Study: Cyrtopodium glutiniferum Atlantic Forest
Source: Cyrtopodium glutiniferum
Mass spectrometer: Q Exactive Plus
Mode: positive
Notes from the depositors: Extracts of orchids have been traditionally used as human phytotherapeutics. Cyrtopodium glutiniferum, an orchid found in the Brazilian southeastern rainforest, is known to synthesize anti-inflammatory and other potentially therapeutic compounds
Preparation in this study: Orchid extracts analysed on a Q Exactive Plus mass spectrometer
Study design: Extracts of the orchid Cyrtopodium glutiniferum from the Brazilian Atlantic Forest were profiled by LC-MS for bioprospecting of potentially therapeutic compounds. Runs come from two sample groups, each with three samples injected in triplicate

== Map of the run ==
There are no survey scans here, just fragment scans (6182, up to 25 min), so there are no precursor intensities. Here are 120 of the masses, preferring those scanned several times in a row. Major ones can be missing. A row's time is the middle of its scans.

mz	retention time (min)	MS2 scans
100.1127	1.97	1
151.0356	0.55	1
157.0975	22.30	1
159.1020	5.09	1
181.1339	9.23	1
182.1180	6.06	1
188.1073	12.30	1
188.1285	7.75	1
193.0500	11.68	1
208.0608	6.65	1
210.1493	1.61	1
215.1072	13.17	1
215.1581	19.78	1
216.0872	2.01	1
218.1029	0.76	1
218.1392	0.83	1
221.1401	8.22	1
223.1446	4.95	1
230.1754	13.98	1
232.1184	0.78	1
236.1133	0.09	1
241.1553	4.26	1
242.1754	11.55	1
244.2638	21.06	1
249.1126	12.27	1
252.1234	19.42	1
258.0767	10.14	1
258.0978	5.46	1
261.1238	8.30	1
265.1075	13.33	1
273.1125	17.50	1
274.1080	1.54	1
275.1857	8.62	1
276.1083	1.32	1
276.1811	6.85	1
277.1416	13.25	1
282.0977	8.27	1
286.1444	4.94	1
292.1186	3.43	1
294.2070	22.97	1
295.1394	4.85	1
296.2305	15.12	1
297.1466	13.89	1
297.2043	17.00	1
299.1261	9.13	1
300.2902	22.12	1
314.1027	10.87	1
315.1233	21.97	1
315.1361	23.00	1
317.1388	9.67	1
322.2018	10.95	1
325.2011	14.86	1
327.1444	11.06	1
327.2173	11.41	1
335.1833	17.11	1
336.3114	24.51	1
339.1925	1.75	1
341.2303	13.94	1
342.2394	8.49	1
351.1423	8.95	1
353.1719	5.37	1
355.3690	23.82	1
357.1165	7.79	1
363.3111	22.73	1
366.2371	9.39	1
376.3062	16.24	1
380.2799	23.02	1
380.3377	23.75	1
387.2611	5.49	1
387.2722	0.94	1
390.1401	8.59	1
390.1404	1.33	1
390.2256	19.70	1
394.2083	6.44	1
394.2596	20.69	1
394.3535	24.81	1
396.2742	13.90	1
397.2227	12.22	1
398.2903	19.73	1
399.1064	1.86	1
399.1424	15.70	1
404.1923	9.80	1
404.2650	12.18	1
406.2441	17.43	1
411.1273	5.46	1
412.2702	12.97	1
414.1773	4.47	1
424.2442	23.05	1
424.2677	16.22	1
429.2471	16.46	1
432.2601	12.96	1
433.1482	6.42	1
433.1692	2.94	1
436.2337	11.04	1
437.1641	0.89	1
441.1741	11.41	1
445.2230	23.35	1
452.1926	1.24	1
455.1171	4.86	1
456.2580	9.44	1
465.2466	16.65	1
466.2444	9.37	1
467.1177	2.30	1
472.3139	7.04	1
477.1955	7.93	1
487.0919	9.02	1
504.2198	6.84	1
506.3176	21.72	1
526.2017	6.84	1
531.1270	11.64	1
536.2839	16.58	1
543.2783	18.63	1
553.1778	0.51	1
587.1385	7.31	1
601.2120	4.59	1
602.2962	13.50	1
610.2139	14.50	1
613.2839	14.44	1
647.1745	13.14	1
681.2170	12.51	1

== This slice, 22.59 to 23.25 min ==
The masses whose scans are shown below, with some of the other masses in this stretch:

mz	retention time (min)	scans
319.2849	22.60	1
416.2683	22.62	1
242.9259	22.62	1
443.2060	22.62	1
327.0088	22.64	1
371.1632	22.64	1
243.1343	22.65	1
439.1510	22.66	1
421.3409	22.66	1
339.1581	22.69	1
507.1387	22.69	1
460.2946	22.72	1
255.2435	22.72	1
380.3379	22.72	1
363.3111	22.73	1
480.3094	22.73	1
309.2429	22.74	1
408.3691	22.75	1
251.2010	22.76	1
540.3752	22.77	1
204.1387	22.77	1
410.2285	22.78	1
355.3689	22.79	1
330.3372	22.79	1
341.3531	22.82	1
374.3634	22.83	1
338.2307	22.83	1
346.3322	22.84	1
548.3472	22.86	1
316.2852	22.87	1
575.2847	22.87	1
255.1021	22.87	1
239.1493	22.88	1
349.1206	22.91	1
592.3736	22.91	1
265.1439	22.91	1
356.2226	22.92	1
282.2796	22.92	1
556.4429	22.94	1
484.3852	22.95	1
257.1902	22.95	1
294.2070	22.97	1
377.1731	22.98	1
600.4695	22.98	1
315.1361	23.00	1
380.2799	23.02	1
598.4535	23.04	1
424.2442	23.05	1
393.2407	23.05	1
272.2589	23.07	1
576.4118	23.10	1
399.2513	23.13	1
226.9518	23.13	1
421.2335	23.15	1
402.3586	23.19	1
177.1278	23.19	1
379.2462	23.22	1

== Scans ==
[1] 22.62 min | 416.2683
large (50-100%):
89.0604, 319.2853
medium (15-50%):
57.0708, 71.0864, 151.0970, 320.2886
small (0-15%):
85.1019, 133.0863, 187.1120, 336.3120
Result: Tentatively 2-[2-(2-dodecoxyethoxy)ethoxy]ethyl hydrogen sulfate, CCCCCCCCCCCCOCCOCCOCCOS(=O)(=O)O or a related isomer (C18H38O7S, [M+NH4]+). Class: Organic sulfuric acids and derivatives.

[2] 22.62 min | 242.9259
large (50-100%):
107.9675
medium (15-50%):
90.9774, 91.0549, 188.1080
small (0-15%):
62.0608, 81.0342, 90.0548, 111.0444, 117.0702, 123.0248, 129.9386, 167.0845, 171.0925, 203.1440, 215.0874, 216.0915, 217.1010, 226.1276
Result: Unassigned.

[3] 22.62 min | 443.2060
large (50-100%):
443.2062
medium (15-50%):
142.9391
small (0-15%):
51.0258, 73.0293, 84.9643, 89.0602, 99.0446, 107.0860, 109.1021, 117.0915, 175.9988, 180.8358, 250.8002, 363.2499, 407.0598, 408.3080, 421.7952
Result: Appears at about the same time as scan 1, and together they fit one molecule, C18H38O7S, as [M+NH4]+ there and [M+2Na-H]+ here. From this scan alone: Small ions: 117.0915 C6H13O2+, 109.1021 C8H13+, 107.0860 C8H11+, 89.0602 C4H9O2+, 73.0293 C3H5O2+.

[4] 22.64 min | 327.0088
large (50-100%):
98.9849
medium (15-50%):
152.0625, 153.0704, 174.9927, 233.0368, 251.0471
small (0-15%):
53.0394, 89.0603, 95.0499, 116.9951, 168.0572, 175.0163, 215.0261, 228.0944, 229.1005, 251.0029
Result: Composition C9H19Cl3O4P+; not identified further. A better scan would help confirm this.

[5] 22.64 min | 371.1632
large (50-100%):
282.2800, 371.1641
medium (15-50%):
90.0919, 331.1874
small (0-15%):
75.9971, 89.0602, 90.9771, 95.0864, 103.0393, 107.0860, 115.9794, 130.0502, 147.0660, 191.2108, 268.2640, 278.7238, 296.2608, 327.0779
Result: Small ions: 147.0660 C6H11O4+, 130.0502 C5H8NO3+, 90.0919 C4H12NO+, 89.0602 C4H9O2+.

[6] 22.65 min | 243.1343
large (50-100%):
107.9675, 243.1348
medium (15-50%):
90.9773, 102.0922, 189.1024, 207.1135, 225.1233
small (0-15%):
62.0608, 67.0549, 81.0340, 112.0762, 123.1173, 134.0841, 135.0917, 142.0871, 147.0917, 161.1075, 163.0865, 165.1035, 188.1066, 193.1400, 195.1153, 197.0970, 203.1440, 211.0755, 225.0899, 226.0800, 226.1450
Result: Losses from the precursor: H2O to 225.1233, 2 H2O to 207.1135, 3 H2O to 189.1024. Ion formula probably C11H19N2O4+.

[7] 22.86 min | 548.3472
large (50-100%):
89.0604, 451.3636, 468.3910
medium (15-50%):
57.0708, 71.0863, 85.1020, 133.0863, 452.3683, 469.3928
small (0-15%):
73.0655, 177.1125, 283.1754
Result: Losses from the precursor: SO3 to 468.3910. Tentatively CCCCCCCCCCCCOCCOCCOCCOCCOCCOCCOS(=O)(=O)O or a related isomer (C24H50O10S, [M+NH4]+).

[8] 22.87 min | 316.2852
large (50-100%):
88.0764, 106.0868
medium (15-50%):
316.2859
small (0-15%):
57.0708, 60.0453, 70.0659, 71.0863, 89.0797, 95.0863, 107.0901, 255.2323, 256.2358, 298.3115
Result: Tentatively N,N-bis(2-hydroxyethyl)tetradecanamide, CCCCCCCCCCCCCC(=O)N(CCO)CCO or a related isomer (C18H37NO3, [M+H]+). Class: Fatty Acyls.

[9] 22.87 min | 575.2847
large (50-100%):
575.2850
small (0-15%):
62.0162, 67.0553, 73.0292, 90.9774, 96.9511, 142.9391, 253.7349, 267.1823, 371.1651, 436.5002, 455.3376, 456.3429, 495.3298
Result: Elutes with scan 7, and the two masses fit one molecule, C24H50O10S, as [M+NH4]+ there and [M+2Na-H]+ here. From this scan alone: Losses from the precursor: SO3 to 495.3298. Small ions: 73.0292 C3H5O2+.

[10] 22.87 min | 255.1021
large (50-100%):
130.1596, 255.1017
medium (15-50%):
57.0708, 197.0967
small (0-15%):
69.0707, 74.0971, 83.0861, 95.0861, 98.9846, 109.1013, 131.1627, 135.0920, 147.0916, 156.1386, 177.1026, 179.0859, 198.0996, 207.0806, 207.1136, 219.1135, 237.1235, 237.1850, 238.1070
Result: Small ions: 83.0861 C6H11+, 69.0707 C5H9+.

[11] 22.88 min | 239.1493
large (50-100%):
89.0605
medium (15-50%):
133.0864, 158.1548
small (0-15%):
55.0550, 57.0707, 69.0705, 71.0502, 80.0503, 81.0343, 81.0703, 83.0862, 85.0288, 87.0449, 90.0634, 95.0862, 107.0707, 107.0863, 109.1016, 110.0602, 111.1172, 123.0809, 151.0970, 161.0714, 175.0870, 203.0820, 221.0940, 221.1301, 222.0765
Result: Likely pentaethylene glycol, OCCOCCOCCOCCOCCO (C10H22O6, [M+H]+).
Structure candidates for C10H22O6 [M+H]+, most likely first: pentaethylene glycol, OCCOCCOCCOCCOCCO (0.75); none of these (0.25)

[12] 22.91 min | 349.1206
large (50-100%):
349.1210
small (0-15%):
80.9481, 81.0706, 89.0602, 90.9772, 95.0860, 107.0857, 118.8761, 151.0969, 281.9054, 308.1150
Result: Ion formula probably C20H22KO3+. Another ion of the same compound would help confirm this.

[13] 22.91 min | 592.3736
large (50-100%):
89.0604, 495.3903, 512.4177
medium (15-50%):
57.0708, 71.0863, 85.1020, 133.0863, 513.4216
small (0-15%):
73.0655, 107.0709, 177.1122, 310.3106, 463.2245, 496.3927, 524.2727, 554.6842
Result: Losses from the precursor: SO3 to 512.4177. Tentatively CCCCCCCCCCCCOCCOCCOCCOCCOCCOCCOCCOS(=O)(=O)O or a related isomer (C26H54O11S, [M+NH4]+).

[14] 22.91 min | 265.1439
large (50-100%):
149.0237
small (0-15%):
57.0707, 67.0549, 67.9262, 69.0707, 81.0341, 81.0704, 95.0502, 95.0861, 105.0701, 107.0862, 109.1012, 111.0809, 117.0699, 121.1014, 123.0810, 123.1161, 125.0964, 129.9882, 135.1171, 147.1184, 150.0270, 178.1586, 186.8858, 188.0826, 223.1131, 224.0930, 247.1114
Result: C15H21O4+; most likely C15H20O4 as [M+H]+. No structure assigned. Class: Benzene and substituted derivatives.

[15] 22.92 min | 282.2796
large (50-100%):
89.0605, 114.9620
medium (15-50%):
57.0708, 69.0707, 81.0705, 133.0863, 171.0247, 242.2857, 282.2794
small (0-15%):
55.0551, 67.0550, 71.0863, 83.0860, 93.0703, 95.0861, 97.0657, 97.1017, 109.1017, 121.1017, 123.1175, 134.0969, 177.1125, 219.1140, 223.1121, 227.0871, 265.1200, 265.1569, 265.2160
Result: Ion formula probably C18H36NO+. Some main peaks are unassigned, so the spectrum may be mixed.

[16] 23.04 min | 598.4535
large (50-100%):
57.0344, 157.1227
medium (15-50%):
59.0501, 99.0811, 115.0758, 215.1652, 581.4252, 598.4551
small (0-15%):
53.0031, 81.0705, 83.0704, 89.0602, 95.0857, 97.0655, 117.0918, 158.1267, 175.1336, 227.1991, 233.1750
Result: C30H64NO10+; most likely C30H60O10 as [M+NH4]+. No structure assigned.
Structure candidates for C30H60O10 [M+NH4]+, most likely first: C=CCOCC(C)OCC(C)OCC(C)OCC(C)OCC(C)OCC(C)OCC(C)OCC(C)OCC(C)O (in silico) (0.07); C=CCOC(C)COC(C)COC(C)COC(C)COC(C)COC(C)COC(C)COC(C)COC(C)CO (in silico) (0.04); none of these (0.89)

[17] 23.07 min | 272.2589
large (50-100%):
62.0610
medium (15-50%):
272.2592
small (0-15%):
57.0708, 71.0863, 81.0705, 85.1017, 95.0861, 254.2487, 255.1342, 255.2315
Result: N-acylethanolamine; NAE 14:0; C16H33NO2; [M+H]+.

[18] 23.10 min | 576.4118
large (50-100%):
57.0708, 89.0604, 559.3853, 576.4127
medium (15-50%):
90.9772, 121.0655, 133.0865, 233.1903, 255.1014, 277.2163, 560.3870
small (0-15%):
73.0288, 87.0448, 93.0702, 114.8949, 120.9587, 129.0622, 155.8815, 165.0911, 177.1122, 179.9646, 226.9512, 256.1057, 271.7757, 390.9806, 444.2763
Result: C30H58NO9+; most likely C30H54O9 as [M+NH4]+. No structure assigned.
Structure candidates for C30H54O9 [M+NH4]+, most likely first: Anapoe-X-114, CC(C)(C)CC(C)(C)c1ccc(OCCOCCOCCOCCOCCOCCOCCOCCO)cc1 (0.53); CCCCCCCCc1ccc(OCCOCCOCCOCCOCCOCCOCCOCCO)cc1 (0.11); none of these (0.36)

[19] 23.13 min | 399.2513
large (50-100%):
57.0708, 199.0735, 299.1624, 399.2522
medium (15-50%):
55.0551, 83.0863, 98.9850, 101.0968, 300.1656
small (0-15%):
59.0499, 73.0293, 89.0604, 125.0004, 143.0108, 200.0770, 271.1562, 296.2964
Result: Level 2: Tri(butoxyethyl)phosphate | C18H39O7P | [M+H]+ | C(COP(=O)(OCCOCCCC)OCCOCCCC)OCCCC. (Organic acids and derivatives / Organic phosphoric acids and derivatives)

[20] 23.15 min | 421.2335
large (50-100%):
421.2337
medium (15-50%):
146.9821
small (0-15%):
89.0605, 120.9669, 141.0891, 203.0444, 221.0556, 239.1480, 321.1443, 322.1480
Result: Comes out with scan 19, and the two masses fit one molecule, C18H39O7P, as [M+H]+ there and [M+Na]+ here. So this ion is probably C18H39NaO7P+.
Structure candidates for C18H39O7P [M+Na]+, most likely first: Tri(butoxyethyl)phosphate, CCCCOCCOP(=O)(OCCOCCCC)OCCOCCCC (0.17); none of these (0.83)

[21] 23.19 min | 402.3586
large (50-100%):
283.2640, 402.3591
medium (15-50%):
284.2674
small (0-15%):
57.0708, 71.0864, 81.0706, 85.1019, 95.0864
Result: Composition C23H48NO4+; not identified further.
Structure candidates for C23H48NO4 [M]+, most likely first: 2-hexadecanoyloxyethyl-bis(2-hydroxyethyl)-methylazanium, CCCCCCCCCCCCCCCC(=O)OCC[N+](C)(CCO)CCO (0.37); none of these (0.63)

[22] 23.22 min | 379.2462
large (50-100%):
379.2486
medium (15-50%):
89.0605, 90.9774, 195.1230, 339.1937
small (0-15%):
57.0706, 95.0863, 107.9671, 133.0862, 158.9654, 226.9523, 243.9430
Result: Composition C20H36NaO5+; not identified further. Another ion of the same compound would help confirm this.

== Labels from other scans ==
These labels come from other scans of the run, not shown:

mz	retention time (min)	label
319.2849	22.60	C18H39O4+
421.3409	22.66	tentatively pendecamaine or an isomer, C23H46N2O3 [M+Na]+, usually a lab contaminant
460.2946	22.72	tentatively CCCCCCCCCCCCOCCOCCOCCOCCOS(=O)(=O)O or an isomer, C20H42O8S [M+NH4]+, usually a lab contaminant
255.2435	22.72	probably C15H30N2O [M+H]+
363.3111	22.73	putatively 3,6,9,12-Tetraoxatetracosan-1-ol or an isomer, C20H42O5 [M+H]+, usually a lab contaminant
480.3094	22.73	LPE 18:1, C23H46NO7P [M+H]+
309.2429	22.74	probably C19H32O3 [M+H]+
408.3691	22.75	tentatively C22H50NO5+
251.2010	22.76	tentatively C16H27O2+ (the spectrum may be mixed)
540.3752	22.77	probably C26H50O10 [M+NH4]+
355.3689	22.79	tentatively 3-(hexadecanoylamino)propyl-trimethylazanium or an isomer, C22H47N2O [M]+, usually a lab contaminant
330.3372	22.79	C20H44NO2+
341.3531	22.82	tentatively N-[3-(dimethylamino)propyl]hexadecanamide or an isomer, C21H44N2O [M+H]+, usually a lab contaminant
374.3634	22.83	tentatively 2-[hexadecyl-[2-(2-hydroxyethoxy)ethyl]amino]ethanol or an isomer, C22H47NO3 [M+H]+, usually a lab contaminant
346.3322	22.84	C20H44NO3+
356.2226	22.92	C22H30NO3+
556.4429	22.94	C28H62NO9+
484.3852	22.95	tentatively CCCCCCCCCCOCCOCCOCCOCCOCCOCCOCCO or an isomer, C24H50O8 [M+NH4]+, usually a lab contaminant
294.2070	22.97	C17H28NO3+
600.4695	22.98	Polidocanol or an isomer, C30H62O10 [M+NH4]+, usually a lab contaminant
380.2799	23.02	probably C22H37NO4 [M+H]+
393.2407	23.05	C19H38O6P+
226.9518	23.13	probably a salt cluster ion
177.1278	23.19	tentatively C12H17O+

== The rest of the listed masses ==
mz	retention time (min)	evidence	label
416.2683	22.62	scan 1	tentatively 2-[2-(2-dodecoxyethoxy)ethoxy]ethyl hydrogen sulfate or an isomer, C18H38O7S [M+NH4]+, usually a lab contaminant
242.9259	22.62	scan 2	unknown
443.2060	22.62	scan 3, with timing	probably [M+2Na-H]+ of the molecule that gives 416.2683 (C18H38O7S), usually a lab contaminant
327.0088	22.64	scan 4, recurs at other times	probably C9H19Cl3O4P+ (perhaps background, or a peak's tail)
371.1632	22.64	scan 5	unknown
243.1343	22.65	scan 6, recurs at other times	tentatively C11H19N2O4+ (perhaps background, or a peak's tail)
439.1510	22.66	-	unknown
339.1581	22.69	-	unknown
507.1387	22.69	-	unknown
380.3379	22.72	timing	probably [M+NH4]+ of the molecule that gives 363.3111 (putatively 3,6,9,12-Tetraoxatetracosan-1-ol or an isomer), usually a lab contaminant
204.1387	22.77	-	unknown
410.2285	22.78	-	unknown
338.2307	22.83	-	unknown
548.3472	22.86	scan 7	tentatively CCCCCCCCCCCCOCCOCCOCCOCCOCCOCCOS(=O)(=O)O or an isomer, C24H50O10S [M+NH4]+, usually a lab contaminant
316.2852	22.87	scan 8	tentatively N,N-bis(2-hydroxyethyl)tetradecanamide or an isomer, C18H37NO3 [M+H]+, usually a lab contaminant
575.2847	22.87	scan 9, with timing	probably [M+2Na-H]+ of the molecule that gives 548.3472 (tentatively CCCCCCCCCCCCOCCOCCOCCOCCOCCOCCOS(=O)(=O)O or an isomer), usually a lab contaminant
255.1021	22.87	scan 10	unknown
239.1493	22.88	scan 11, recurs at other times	likely pentaethylene glycol, C10H22O6 [M+H]+, usually a lab contaminant (perhaps background, or a peak's tail)
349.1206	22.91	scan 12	tentatively C20H22KO3+
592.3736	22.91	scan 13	tentatively CCCCCCCCCCCCOCCOCCOCCOCCOCCOCCOCCOS(=O)(=O)O or an isomer, C26H54O11S [M+NH4]+, usually a lab contaminant
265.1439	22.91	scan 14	probably C15H20O4 [M+H]+
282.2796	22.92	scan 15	tentatively C18H36NO+ (the spectrum may be mixed)
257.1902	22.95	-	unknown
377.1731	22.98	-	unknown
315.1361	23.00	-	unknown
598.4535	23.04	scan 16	probably C30H60O10 [M+NH4]+
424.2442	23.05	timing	probably [M+2Na-H]+ of the molecule that gives 380.2799 (C22H37NO4)
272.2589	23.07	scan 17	NAE 14:0, C16H33NO2 [M+H]+
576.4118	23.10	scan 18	probably C30H54O9 [M+NH4]+
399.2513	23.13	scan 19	putatively Tri(butoxyethyl)phosphate, C18H39O7P [M+H]+, usually a lab contaminant
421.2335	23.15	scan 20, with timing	probably [M+Na]+ of the molecule that gives 399.2513 (putatively Tri(butoxyethyl)phosphate), usually a lab contaminant
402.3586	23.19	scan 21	C23H48NO4+
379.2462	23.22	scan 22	probably C20H36NaO5+

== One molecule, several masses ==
- At 22.62 min, 2 masses probably come from one molecule, tentatively 2-[2-(2-dodecoxyethoxy)ethoxy]ethyl hydrogen sulfate or an isomer (C18H38O7S), usually a lab contaminant: 416.2683 [M+NH4]+ and 443.2060 [M+2Na-H]+.
- At 22.73 min, 2 masses probably come from one molecule, putatively 3,6,9,12-Tetraoxatetracosan-1-ol or an isomer (C20H42O5), usually a lab contaminant: 363.3111 [M+H]+ and 380.3379 [M+NH4]+.
- At 22.86 min, 2 masses probably come from one molecule, tentatively CCCCCCCCCCCCOCCOCCOCCOCCOCCOCCOS(=O)(=O)O or an isomer (C24H50O10S), usually a lab contaminant: 548.3472 [M+NH4]+ and 575.2847 [M+2Na-H]+.
- At 23.02 min, 2 masses probably come from one molecule, C22H37NO4: 380.2799 [M+H]+ and 424.2442 [M+2Na-H]+.
- At 23.13 min, 2 masses probably come from one molecule, putatively Tri(butoxyethyl)phosphate (C18H39O7P), usually a lab contaminant: 399.2513 [M+H]+ and 421.2335 [M+Na]+.